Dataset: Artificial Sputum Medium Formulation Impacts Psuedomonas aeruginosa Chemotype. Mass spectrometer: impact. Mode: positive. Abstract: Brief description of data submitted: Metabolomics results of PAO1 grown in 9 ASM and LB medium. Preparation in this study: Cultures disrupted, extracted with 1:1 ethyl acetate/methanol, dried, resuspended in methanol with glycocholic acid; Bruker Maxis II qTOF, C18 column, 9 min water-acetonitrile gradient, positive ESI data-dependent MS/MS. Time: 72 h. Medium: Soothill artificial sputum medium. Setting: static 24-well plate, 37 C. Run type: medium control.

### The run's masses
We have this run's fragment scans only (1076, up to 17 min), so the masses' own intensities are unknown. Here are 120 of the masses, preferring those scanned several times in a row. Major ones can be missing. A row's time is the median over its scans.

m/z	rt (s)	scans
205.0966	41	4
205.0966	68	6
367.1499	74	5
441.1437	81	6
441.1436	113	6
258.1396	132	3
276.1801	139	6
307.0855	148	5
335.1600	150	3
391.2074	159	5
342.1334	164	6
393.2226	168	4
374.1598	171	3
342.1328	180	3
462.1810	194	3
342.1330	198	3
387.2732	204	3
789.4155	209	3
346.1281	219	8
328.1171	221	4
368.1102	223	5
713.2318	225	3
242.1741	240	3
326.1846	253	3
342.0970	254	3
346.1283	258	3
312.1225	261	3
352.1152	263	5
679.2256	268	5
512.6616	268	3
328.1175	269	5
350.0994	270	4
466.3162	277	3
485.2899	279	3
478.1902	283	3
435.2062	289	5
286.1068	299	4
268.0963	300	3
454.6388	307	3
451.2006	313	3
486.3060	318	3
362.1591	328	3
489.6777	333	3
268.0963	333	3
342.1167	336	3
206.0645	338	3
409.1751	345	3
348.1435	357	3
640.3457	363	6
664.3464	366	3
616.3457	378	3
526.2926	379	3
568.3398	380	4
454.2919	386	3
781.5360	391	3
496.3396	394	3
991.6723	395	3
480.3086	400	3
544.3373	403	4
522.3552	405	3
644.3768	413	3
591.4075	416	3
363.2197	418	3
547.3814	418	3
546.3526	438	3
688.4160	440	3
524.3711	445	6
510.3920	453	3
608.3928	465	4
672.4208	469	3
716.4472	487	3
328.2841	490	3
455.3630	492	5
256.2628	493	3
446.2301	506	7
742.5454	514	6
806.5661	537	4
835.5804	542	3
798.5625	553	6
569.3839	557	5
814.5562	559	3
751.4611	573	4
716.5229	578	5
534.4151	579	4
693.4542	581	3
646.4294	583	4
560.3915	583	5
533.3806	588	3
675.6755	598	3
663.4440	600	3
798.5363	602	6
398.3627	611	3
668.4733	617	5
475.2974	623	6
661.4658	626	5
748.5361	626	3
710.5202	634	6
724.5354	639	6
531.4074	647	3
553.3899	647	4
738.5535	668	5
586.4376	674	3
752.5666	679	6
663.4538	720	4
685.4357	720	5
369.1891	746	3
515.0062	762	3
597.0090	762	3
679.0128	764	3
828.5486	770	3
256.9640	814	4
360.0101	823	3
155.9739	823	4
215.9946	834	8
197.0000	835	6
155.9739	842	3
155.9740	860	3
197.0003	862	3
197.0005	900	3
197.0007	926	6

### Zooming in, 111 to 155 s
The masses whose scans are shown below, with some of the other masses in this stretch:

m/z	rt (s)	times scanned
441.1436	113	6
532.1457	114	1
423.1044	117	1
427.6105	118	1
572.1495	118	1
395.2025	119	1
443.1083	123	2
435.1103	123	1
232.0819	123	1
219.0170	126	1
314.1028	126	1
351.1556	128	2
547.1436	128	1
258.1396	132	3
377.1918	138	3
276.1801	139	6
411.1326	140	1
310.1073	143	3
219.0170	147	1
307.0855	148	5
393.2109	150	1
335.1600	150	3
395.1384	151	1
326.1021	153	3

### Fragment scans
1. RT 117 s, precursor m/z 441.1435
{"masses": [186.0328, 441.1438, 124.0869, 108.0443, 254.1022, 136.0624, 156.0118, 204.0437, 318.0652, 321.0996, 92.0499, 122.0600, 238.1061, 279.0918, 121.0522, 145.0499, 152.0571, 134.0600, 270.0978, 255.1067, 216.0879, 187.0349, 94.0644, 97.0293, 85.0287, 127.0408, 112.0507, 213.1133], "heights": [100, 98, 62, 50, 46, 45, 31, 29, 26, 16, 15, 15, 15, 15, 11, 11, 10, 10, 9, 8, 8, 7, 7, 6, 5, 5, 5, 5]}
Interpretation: Likely Cc1cc(C)nc(NS(=O)(=O)c2ccc(NC3OC(CO)C(O)C(O)C3O)cc2)n1 (C18H24N4O7S, [M+H]+). Class: Benzene and substituted derivatives.
Candidates for C18H24N4O7S [M+H]+, with the chance of each: Cc1cc(C)nc(NS(=O)(=O)c2ccc(NC3OC(CO)C(O)C(O)C3O)cc2)n1 (0.76); not listed (0.24)
Annotated peaks: m/z 85.0287 C4H5O2+; m/z 92.0499 C6H6N+; m/z 94.0644 C6H8N+; m/z 97.0293 C5H5O2+; m/z 108.0443 C6H6NO+; m/z 112.0507 C4H6N3O+; m/z 121.0522 C7H7NO+•; m/z 122.0600 C7H8NO+; m/z 124.0869 C6H10N3+ from *Nc1nc(C)cc(C)n1; m/z 134.0600 C8H8NO+; m/z 136.0624 C7H8N2O+•; m/z 152.0571 C7H8N2O2+•; m/z 156.0118 C6H6NO2S+; m/z 213.1133 C12H13N4+; m/z 238.1061 C12H16NO4+; m/z 254.1022 C12H16NO5+ from *c1ccc(NC2OC(CO)C(O)C(O)C2O)cc1; m/z 270.0978 C12H16NO6+ (C6H9N3OS lost); m/z 318.0652 C12H16NO7S+ from *S(=O)(=O)c1ccc(NC2OC(CO)C(O)C(O)C2O)cc1; m/z 441.1438 precursor

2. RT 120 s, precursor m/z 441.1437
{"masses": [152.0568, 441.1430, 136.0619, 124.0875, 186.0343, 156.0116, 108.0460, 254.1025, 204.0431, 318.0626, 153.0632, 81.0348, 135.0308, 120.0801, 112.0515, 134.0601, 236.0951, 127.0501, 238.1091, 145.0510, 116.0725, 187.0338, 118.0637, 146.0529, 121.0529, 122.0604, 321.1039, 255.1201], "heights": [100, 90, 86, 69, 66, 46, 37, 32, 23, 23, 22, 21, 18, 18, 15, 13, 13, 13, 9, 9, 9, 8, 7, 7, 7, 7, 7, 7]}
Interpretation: Likely Cc1cc(C)nc(NS(=O)(=O)c2ccc(NC3OC(CO)C(O)C(O)C3O)cc2)n1 (C18H24N4O7S, [M+H]+).
Candidates for C18H24N4O7S [M+H]+, with the chance of each: Cc1cc(C)nc(NS(=O)(=O)c2ccc(NC3OC(CO)C(O)C(O)C3O)cc2)n1 (0.71); not listed (0.29)
Annotated peaks: m/z 120.0801 C8H10N+; m/z 122.0604 C7H8NO+; m/z 124.0875 C6H10N3+ from *Nc1nc(C)cc(C)n1; m/z 127.0501 C5H7N2O2+; m/z 134.0601 C8H8NO+; m/z 135.0308 C5H3N4O+; m/z 136.0619 C7H8N2O+•; m/z 145.0510 C7H5N4+; m/z 152.0568 C7H8N2O2+•; m/z 156.0116 C6H6NO2S+; m/z 187.0338 C6H7N2O5+; m/z 236.0951 C9H18NO4S+; m/z 254.1025 C12H16NO5+ from *c1ccc(NC2OC(CO)C(O)C(O)C2O)cc1; m/z 441.1430 precursor

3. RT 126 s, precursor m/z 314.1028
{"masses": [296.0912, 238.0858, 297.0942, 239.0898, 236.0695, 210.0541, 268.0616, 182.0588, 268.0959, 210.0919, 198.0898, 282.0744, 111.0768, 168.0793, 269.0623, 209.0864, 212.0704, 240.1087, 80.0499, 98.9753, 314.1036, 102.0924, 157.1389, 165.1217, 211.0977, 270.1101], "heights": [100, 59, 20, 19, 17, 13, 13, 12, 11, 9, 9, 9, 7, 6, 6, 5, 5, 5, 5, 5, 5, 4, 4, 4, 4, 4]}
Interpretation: Ion C17H16NO5+, likely [M+H]+ of C17H15NO5; structure open.
Annotated peaks: m/z 80.0499 C5H6N+; m/z 182.0588 C12H8NO+ (C5H8O4 lost); m/z 198.0898 C13H12NO+ (C4H4O4 lost); m/z 210.0541 C13H8NO2+ (C4H8O3 lost); m/z 210.0919 C14H12NO+ (C3H4O4 lost); m/z 212.0704 C13H10NO2+ (C4H6O3 lost); m/z 236.0695 C15H10NO2+ (C2H6O3 lost); m/z 238.0858 C15H12NO2+ (C2H4O3 lost); m/z 268.0616 C15H10NO4+ (C2H6O lost); m/z 268.0959 C16H14NO3+ (CH2O2 lost); m/z 282.0744 C16H12NO4+ (CH4O lost); m/z 296.0912 C17H14NO4+ (H2O lost); m/z 314.1036 precursor

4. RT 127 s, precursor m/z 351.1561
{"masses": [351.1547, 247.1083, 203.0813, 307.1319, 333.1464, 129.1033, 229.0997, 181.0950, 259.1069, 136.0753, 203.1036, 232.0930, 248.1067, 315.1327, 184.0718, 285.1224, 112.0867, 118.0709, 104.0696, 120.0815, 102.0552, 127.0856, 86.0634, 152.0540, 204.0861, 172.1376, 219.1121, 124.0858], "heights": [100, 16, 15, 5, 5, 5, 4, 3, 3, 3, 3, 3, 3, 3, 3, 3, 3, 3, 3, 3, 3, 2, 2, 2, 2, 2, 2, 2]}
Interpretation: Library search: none. Formula: undetermined. Precursor loses H2O to 333.1464. Low-mass fragments fit 120.0815 C8H10N+, 104.0696 C4H10NO2+, 102.0552 C4H8NO2+.

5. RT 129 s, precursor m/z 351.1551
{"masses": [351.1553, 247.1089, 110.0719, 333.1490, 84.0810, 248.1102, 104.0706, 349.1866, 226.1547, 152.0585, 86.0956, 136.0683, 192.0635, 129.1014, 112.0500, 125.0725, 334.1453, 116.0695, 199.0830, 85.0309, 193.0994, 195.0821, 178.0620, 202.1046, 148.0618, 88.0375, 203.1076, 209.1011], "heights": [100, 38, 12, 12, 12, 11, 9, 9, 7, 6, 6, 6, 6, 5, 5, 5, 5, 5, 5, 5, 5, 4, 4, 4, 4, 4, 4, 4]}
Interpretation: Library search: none. Formula: undetermined. Low-mass fragments fit 116.0695 C5H10NO2+, 112.0500 C4H6N3O+, 104.0706 C4H10NO2+, 86.0956 C5H12N+, 84.0810 C5H10N+.

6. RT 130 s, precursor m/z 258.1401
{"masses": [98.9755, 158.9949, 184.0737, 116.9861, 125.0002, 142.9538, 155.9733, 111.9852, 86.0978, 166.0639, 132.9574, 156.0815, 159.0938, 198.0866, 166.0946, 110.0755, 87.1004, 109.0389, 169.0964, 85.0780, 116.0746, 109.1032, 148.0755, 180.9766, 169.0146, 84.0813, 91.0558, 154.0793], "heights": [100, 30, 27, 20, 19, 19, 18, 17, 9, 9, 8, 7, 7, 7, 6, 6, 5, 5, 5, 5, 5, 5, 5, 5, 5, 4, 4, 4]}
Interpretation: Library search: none. Formula: undetermined.

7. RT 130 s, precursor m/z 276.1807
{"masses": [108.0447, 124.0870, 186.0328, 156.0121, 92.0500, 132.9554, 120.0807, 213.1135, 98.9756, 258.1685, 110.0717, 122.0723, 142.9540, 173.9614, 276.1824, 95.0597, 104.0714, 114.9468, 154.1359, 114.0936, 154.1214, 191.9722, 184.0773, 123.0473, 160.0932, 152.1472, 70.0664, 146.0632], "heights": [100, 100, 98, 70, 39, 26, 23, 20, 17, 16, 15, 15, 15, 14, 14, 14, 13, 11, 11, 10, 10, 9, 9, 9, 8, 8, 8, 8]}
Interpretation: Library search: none. Formula: undetermined. Low-mass fragments fit 104.0714 C4H10NO2+, 95.0597 C5H7N2+.

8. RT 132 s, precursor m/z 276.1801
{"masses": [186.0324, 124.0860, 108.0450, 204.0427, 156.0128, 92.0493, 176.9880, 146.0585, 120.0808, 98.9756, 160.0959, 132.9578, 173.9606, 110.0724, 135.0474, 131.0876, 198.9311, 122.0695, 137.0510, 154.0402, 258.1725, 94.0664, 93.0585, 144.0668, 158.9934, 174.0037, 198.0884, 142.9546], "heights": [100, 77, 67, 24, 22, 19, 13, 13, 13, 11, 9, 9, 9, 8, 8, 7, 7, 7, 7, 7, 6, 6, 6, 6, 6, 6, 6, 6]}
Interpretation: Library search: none. Formula: undetermined. Low-mass fragments fit 120.0808 C8H10N+.

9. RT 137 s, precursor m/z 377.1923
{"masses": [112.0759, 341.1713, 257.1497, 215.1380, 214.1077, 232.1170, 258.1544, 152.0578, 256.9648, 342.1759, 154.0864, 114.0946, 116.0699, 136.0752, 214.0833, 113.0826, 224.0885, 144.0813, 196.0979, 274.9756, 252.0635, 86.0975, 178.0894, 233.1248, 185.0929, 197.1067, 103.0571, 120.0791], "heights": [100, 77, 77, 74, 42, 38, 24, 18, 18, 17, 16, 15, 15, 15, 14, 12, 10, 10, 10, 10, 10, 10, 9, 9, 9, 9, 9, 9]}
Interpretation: Ion C16H29N2O8+, likely [M+H]+ of C16H28N2O8; structure open. Class: Carboxylic acids and derivatives.
Candidates for C16H28N2O8 [M+H]+, with the chance of each: CC(C)C(NC(=O)C1CCCN1CC1(O)OC(CO)C(O)C1O)C(=O)O (in silico) (0.12); CC(C)C(NC(=O)C1CCCN1CC(=O)C(O)C(O)C(O)CO)C(=O)O (in silico) (0.07); not listed (0.81)
Annotated peaks: m/z 112.0759 C6H10NO+; m/z 116.0699 C5H10NO2+; m/z 136.0752 C8H10NO+; m/z 144.0813 C10H10N+; m/z 152.0578 C7H8N2O2+•; m/z 154.0864 C8H12NO2+; m/z 185.0929 C8H13N2O3+ (C8H16O5 lost); m/z 196.0979 C10H14NO3+ (C6H15NO5 lost); m/z 197.1067 C13H13N2+; m/z 214.0833 C10H14O5+•; m/z 214.1077 C10H16NO4+ (C6H13NO4 lost); m/z 215.1380 C10H19N2O3+ (C6H10O5 lost); m/z 232.1170 C10H18NO5+ (C6H11NO3 lost); m/z 257.1497 C12H21N2O4+ (C4H8O4 lost); m/z 341.1713 C16H25N2O6+ (2 H2O lost)

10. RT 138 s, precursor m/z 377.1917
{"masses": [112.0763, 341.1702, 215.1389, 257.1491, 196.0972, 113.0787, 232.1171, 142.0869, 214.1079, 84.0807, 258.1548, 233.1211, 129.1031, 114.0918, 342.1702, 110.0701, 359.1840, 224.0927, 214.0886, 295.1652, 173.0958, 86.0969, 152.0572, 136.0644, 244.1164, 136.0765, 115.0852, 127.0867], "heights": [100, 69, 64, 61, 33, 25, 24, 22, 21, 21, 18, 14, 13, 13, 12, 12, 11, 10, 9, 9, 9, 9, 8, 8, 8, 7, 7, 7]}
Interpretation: Ion C16H29N2O8+, likely [M+H]+ of C16H28N2O8; structure open. Class: Carboxylic acids and derivatives.
Candidates for C16H28N2O8 [M+H]+, with the chance of each: CC(C)C(NC(=O)C1CCCN1CC1(O)OC(CO)C(O)C1O)C(=O)O (in silico) (0.12); CC(C)C(NC(=O)C1CCCN1CC(=O)C(O)C(O)C(O)CO)C(=O)O (in silico) (0.07); not listed (0.81)
Annotated peaks: m/z 84.0807 C5H10N+; m/z 86.0969 C5H12N+; m/z 112.0763 C6H10NO+; m/z 114.0918 C6H12NO+; m/z 127.0867 C6H11N2O+; m/z 129.1031 C6H13N2O+; m/z 136.0765 C8H10NO+; m/z 142.0869 C7H12NO2+; m/z 173.0958 C12H13O+; m/z 196.0972 C10H14NO3+ (C6H15NO5 lost); m/z 214.1079 C10H16NO4+ (C6H13NO4 lost); m/z 215.1389 C10H19N2O3+ (C6H10O5 lost); m/z 232.1171 C10H18NO5+ (C6H11NO3 lost); m/z 244.1164 C11H18NO5+ (C5H11NO3 lost); m/z 257.1491 C12H21N2O4+ (C4H8O4 lost); m/z 295.1652 C15H23N2O4+; m/z 341.1702 C16H25N2O6+ (2 H2O lost)

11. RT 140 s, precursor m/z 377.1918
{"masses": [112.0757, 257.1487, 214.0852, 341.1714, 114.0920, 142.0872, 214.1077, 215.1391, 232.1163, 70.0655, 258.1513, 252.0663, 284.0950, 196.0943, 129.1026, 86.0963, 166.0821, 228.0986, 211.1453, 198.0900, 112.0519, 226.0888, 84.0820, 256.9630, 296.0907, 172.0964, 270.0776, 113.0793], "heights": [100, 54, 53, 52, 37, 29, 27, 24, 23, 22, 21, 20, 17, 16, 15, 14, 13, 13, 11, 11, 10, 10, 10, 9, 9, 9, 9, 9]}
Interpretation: Ion C16H29N2O8+, likely [M+H]+ of C16H28N2O8; structure open. Class: Carboxylic acids and derivatives. This scan alone may not settle the call.
Candidates for C16H28N2O8 [M+H]+, with the chance of each: CC(C)C(NC(=O)C1CCCN1CC1(O)OC(CO)C(O)C1O)C(=O)O (in silico) (0.10); CC(C)C(NC(=O)C1CCCN1CC(=O)C(O)C(O)C(O)CO)C(=O)O (in silico) (0.06); not listed (0.84)
Annotated peaks: m/z 70.0655 C4H8N+; m/z 86.0963 C5H12N+; m/z 112.0757 C6H10NO+; m/z 114.0920 C6H12NO+; m/z 129.1026 C6H13N2O+; m/z 172.0964 C8H14NO3+; m/z 198.0900 C13H12NO+; m/z 211.1453 C11H19N2O2+ (C5H10O6 lost); m/z 214.0852 C13H12NO2+; m/z 214.1077 C10H16NO4+ (C6H13NO4 lost); m/z 215.1391 C10H19N2O3+ (C6H10O5 lost); m/z 228.0986 C11H16O5+•; m/z 232.1163 C10H18NO5+ (C6H11NO3 lost); m/z 257.1487 C12H21N2O4+ (C4H8O4 lost); m/z 341.1714 C16H25N2O6+ (2 H2O lost)

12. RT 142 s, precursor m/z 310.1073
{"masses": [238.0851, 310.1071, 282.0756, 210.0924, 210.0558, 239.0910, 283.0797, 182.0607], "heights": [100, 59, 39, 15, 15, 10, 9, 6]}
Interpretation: Best ion formula, uncertain: C18H16NO4+.
Annotated peaks: m/z 182.0607 C12H8NO+ (C6H8O3 lost); m/z 210.0558 C13H8NO2+ (C5H8O2 lost); m/z 210.0924 C14H12NO+ (C4H4O3 lost); m/z 238.0851 C15H12NO2+ (C3H4O2 lost); m/z 282.0756 C16H12NO4+ (C2H4 lost); m/z 310.1071 precursor

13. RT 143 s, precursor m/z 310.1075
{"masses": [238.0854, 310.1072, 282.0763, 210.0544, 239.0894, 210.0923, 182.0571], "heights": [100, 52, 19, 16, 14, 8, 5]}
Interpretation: Best ion formula, uncertain: C18H16NO4+.
Annotated peaks: m/z 210.0544 C13H8NO2+ (C5H8O2 lost); m/z 210.0923 C14H12NO+ (C4H4O3 lost); m/z 238.0854 C15H12NO2+ (C3H4O2 lost); m/z 282.0763 C16H12NO4+ (C2H4 lost); m/z 310.1072 precursor

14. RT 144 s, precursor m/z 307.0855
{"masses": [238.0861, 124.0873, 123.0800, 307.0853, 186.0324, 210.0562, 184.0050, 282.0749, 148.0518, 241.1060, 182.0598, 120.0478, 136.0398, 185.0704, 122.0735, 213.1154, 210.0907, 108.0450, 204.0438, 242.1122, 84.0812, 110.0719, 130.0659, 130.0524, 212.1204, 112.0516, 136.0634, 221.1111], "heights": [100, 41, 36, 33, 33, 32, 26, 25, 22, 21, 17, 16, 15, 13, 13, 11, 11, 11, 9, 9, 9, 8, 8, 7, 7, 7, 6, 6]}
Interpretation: Tentatively Cc1cc(C)nc(NS(=O)(=O)c2ccc(NC=O)cc2)n1 (C13H14N4O3S, [M+H]+). Class: Benzene and substituted derivatives.
Candidates for C13H14N4O3S [M+H]+, with the chance of each: Cc1cc(C)nc(NS(=O)(=O)c2ccc(NC=O)cc2)n1 (0.53); formylsulfamethin, Cc1cc(NS(=O)(=O)c2ccc(NC=O)cc2)nc(C)n1 (0.03); not listed (0.44)
Annotated peaks: m/z 84.0812 C5H10N+; m/z 108.0450 C6H6NO+ (C7H9N3O2S lost); m/z 110.0719 C5H8N3+ (C8H7NO3S lost); m/z 120.0478 C4H10NOS+ (C9H5N3O2 lost); m/z 123.0800 C8H11O+ (C5H4N4O2S lost); m/z 124.0873 C6H10N3+ (C7H5NO3S lost); m/z 130.0659 C9H8N+ (C4H7N3O3S lost); m/z 136.0398 C7H6NO2+ (C6H9N3OS lost); m/z 148.0518 C9H8O2+•; m/z 186.0324 C6H8N3O2S+ (C7H7NO lost); m/z 204.0438 C6H10N3O3S+ (C7H5N lost); m/z 210.0562 C8H10N4OS+•; m/z 210.0907 C12H10N4+•; m/z 238.0861 C13H10N4O+•; m/z 307.0853 precursor

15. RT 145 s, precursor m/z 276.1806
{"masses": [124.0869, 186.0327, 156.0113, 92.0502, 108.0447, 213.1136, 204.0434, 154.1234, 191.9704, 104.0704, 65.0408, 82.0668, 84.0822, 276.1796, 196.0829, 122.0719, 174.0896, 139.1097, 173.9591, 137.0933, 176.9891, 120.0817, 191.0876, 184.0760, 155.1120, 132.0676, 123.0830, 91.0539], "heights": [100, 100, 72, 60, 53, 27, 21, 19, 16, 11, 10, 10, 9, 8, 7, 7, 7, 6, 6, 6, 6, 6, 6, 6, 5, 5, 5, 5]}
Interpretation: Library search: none. Formula: undetermined. Low-mass fragments fit 154.1234 C9H16NO+, 120.0817 C8H10N+, 104.0704 C4H10NO2+, 92.0502 C6H6N+.

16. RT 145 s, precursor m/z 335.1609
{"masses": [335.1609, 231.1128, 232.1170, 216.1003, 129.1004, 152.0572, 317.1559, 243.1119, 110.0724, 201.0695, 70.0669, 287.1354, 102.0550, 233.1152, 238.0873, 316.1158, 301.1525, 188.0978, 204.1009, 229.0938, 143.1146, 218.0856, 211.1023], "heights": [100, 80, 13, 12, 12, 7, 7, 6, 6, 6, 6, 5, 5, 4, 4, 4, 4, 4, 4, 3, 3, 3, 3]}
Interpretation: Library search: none. Candidate ion formulas, none certain: C17H23N2O5+ 0.11. Low-mass fragments fit 102.0550 C4H8NO2+.

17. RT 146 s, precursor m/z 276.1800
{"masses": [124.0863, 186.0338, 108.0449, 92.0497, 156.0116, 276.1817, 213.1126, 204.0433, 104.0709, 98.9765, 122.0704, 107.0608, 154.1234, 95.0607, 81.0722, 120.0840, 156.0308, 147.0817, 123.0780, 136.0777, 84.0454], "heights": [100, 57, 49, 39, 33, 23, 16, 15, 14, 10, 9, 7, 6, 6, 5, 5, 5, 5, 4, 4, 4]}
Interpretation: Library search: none. Formula: undetermined. Low-mass fragments fit 154.1234 C9H16NO+, 124.0863 C6H10N3+, 104.0709 C4H10NO2+, 95.0607 C5H7N2+, 92.0497 C6H6N+.

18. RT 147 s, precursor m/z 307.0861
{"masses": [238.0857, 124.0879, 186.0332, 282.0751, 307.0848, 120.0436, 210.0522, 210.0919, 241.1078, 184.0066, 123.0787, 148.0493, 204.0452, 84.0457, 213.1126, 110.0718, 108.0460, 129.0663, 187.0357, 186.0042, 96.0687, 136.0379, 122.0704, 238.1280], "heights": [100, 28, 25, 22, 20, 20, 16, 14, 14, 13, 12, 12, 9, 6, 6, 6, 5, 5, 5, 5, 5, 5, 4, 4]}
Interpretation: Tentatively Cc1cc(C)nc(NS(=O)(=O)c2ccc(NC=O)cc2)n1 (C13H14N4O3S, [M+H]+). Class: Benzene and substituted derivatives.
Candidates for C13H14N4O3S [M+H]+, with the chance of each: Cc1cc(C)nc(NS(=O)(=O)c2ccc(NC=O)cc2)n1 (0.54); formylsulfamethin, Cc1cc(NS(=O)(=O)c2ccc(NC=O)cc2)nc(C)n1 (0.03); not listed (0.43)
Annotated peaks: m/z 110.0718 C5H8N3+ (C8H7NO3S lost); m/z 120.0436 C7H6NO+ (C6H9N3O2S lost); m/z 122.0704 C6H8N3+ (C7H7NO3S lost); m/z 123.0787 C6H9N3+•; m/z 129.0663 C5H9N2O2+ (C8H6N2OS lost); m/z 148.0493 C7H6N3O+ (C6H9NO2S lost); m/z 184.0066 C7H6NO3S+ (C6H9N3 lost); m/z 186.0332 C6H8N3O2S+ (C7H7NO lost); m/z 210.0522 C11H6N4O+•; m/z 213.1126 C12H13N4+ (CH2O3S lost); m/z 238.0857 C13H10N4O+•; m/z 241.1078 C13H13N4O+ (H2O2S lost); m/z 307.0848 precursor

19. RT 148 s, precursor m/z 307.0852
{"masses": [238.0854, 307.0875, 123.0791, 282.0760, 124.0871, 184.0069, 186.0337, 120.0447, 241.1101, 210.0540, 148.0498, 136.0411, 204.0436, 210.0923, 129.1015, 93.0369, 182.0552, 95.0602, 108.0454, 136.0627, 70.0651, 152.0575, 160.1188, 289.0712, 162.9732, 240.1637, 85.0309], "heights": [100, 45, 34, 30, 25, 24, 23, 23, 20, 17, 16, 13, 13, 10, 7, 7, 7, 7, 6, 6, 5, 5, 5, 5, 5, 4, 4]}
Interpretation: Tentatively Cc1cc(C)nc(NS(=O)(=O)c2ccc(NC=O)cc2)n1 (C13H14N4O3S, [M+H]+). Class: Benzene and substituted derivatives.
Candidates for C13H14N4O3S [M+H]+, with the chance of each: Cc1cc(C)nc(NS(=O)(=O)c2ccc(NC=O)cc2)n1 (0.54); formylsulfamethin, Cc1cc(NS(=O)(=O)c2ccc(NC=O)cc2)nc(C)n1 (0.03); not listed (0.43)
Annotated peaks: m/z 70.0651 C4H8N+; m/z 93.0369 C3H9OS+; m/z 95.0602 C5H7N2+; m/z 120.0447 C7H6NO+ (C6H9N3O2S lost); m/z 123.0791 C6H9N3+•; m/z 124.0871 C6H10N3+ (C7H5NO3S lost); m/z 148.0498 C7H6N3O+ (C6H9NO2S lost); m/z 182.0552 C7H8N3O3+ (C6H7NS lost); m/z 184.0069 C7H6NO3S+ (C6H9N3 lost); m/z 186.0337 C6H8N3O2S+ (C7H7NO lost); m/z 204.0436 C6H10N3O3S+ (C7H5N lost); m/z 238.0854 C13H10N4O+•; m/z 282.0760 C11H14N4O3S+•; m/z 307.0875 precursor

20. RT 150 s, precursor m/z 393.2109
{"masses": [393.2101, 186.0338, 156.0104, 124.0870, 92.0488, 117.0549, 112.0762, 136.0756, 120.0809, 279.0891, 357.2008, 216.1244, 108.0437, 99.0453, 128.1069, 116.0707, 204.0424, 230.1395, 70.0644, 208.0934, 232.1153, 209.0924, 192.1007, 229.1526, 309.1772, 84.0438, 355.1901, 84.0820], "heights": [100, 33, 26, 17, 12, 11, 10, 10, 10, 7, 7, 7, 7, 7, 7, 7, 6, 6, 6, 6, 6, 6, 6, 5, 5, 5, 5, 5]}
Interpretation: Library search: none. Formula: undetermined. Low-mass fragments fit 120.0809 C8H10N+, 117.0549 C5H9O3+, 116.0707 C5H10NO2+, 112.0762 C6H10NO+, 92.0488 C6H6N+, 84.0438 C4H6NO+, 70.0644 C4H8N+.

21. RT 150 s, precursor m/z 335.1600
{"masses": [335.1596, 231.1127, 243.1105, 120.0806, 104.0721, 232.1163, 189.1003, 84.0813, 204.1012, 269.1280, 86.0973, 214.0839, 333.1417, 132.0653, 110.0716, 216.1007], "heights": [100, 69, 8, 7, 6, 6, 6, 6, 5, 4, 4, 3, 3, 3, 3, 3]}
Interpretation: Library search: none. Candidate ion formulas, none certain: C17H23N2O5+ 0.53. If right, neutral C17H22N2O5, [M+H]+. Assuming C17H23N2O5+: assigned product ions: 269.1280 C16H17N2O2+, 231.1127 C13H15N2O2+, 216.1007 C13H14NO2+, 204.1012 C12H14NO2+, 132.0653 C5H10NO3+, 120.0806 C8H10N+, 86.0973 C5H12N+, 84.0813 C5H10N+.

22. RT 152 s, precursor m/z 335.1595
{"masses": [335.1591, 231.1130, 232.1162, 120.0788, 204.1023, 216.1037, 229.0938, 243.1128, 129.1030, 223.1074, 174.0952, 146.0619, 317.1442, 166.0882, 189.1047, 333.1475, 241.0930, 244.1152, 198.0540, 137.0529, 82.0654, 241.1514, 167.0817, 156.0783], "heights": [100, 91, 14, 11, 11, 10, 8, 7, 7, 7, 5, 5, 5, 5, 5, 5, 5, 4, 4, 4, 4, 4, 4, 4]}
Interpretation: Best ion formula, uncertain: C17H23N2O5+.
Candidates for C17H22N2O5 [M+H]+, with the chance of each: CC1(C)CCn2c(=O)c(OCC(O)C(O)CO)nc3cccc1c32 (0.20); CC1(C)CCn2c(=O)c(=O)n(CC(O)C(O)CO)c3cccc1c32 (0.05); not listed (0.75)
Annotated peaks: m/z 82.0654 C5H8N+; m/z 129.1030 C6H13N2O+; m/z 167.0817 C8H11N2O2+ (C9H12O3 lost); m/z 204.1023 C12H14NO2+ (C5H9NO3 lost); m/z 223.1074 C11H15N2O3+ (C6H8O2 lost); m/z 231.1130 C13H15N2O2+ (C4H8O3 lost); m/z 243.1128 C14H15N2O2+ (C3H8O3 lost); m/z 335.1591 precursor

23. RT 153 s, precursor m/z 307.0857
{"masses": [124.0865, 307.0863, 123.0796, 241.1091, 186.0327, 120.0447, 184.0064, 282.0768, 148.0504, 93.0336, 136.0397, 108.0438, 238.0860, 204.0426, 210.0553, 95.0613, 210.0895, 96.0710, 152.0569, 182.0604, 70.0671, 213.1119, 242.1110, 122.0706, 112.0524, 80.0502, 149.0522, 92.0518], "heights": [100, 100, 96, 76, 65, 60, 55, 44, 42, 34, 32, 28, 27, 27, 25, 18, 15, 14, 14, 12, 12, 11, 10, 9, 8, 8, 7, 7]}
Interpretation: Tentatively Cc1cc(C)nc(NS(=O)(=O)c2ccc(NC=O)cc2)n1 (C13H14N4O3S, [M+H]+). Class: Benzene and substituted derivatives.
Candidates for C13H14N4O3S [M+H]+, with the chance of each: Cc1cc(C)nc(NS(=O)(=O)c2ccc(NC=O)cc2)n1 (0.55); formylsulfamethin, Cc1cc(NS(=O)(=O)c2ccc(NC=O)cc2)nc(C)n1 (0.03); not listed (0.42)
Annotated peaks: m/z 80.0502 C5H6N+; m/z 92.0518 C3H10NS+; m/z 93.0336 C6H5O+; m/z 95.0613 C5H7N2+; m/z 108.0438 C6H6NO+ (C7H9N3O2S lost); m/z 120.0447 C7H6NO+ (C6H9N3O2S lost); m/z 122.0706 C6H8N3+ (C7H7NO3S lost); m/z 123.0796 C8H11O+ (C5H4N4O2S lost); m/z 124.0865 C6H10N3+ (C7H5NO3S lost); m/z 136.0397 C7H6NO2+ (C6H9N3OS lost); m/z 148.0504 C7H6N3O+ (C6H9NO2S lost); m/z 152.0569 C7H8N2O2+•; m/z 184.0064 C7H6NO3S+ (C6H9N3 lost); m/z 186.0327 C6H8N3O2S+ (C7H7NO lost); m/z 204.0426 C6H10N3O3S+ (C7H5N lost); m/z 210.0895 C12H10N4+•; m/z 213.1119 C12H13N4+ (CH2O3S lost); m/z 238.0860 C13H10N4O+•; m/z 241.1091 C13H13N4O+ (H2O2S lost); m/z 282.0768 C11H14N4O3S+•; m/z 307.0863 precursor

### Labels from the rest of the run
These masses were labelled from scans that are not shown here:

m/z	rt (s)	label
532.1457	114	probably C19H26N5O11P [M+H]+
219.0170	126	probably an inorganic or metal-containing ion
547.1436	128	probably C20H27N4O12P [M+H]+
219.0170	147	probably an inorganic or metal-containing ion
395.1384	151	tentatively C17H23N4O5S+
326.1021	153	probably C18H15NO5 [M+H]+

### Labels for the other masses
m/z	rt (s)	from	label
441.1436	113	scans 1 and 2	likely Cc1cc(C)nc(NS(=O)(=O)c2ccc(NC3OC(CO)C(O)C(O)C3O)cc2)n1, C18H24N4O7S [M+H]+
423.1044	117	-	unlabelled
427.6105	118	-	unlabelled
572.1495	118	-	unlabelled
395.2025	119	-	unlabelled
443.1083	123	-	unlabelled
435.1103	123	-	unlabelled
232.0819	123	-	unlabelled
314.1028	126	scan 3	probably C17H15NO5 [M+H]+
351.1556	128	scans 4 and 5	unlabelled
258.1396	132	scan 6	unlabelled
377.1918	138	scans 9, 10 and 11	probably C16H28N2O8 [M+H]+
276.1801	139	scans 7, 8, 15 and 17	unlabelled
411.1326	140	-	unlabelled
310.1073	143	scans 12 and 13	tentatively C18H16NO4+
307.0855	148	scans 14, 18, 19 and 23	tentatively Cc1cc(C)nc(NS(=O)(=O)c2ccc(NC=O)cc2)n1, C13H14N4O3S [M+H]+
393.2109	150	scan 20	unlabelled
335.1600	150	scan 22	tentatively C17H23N2O5+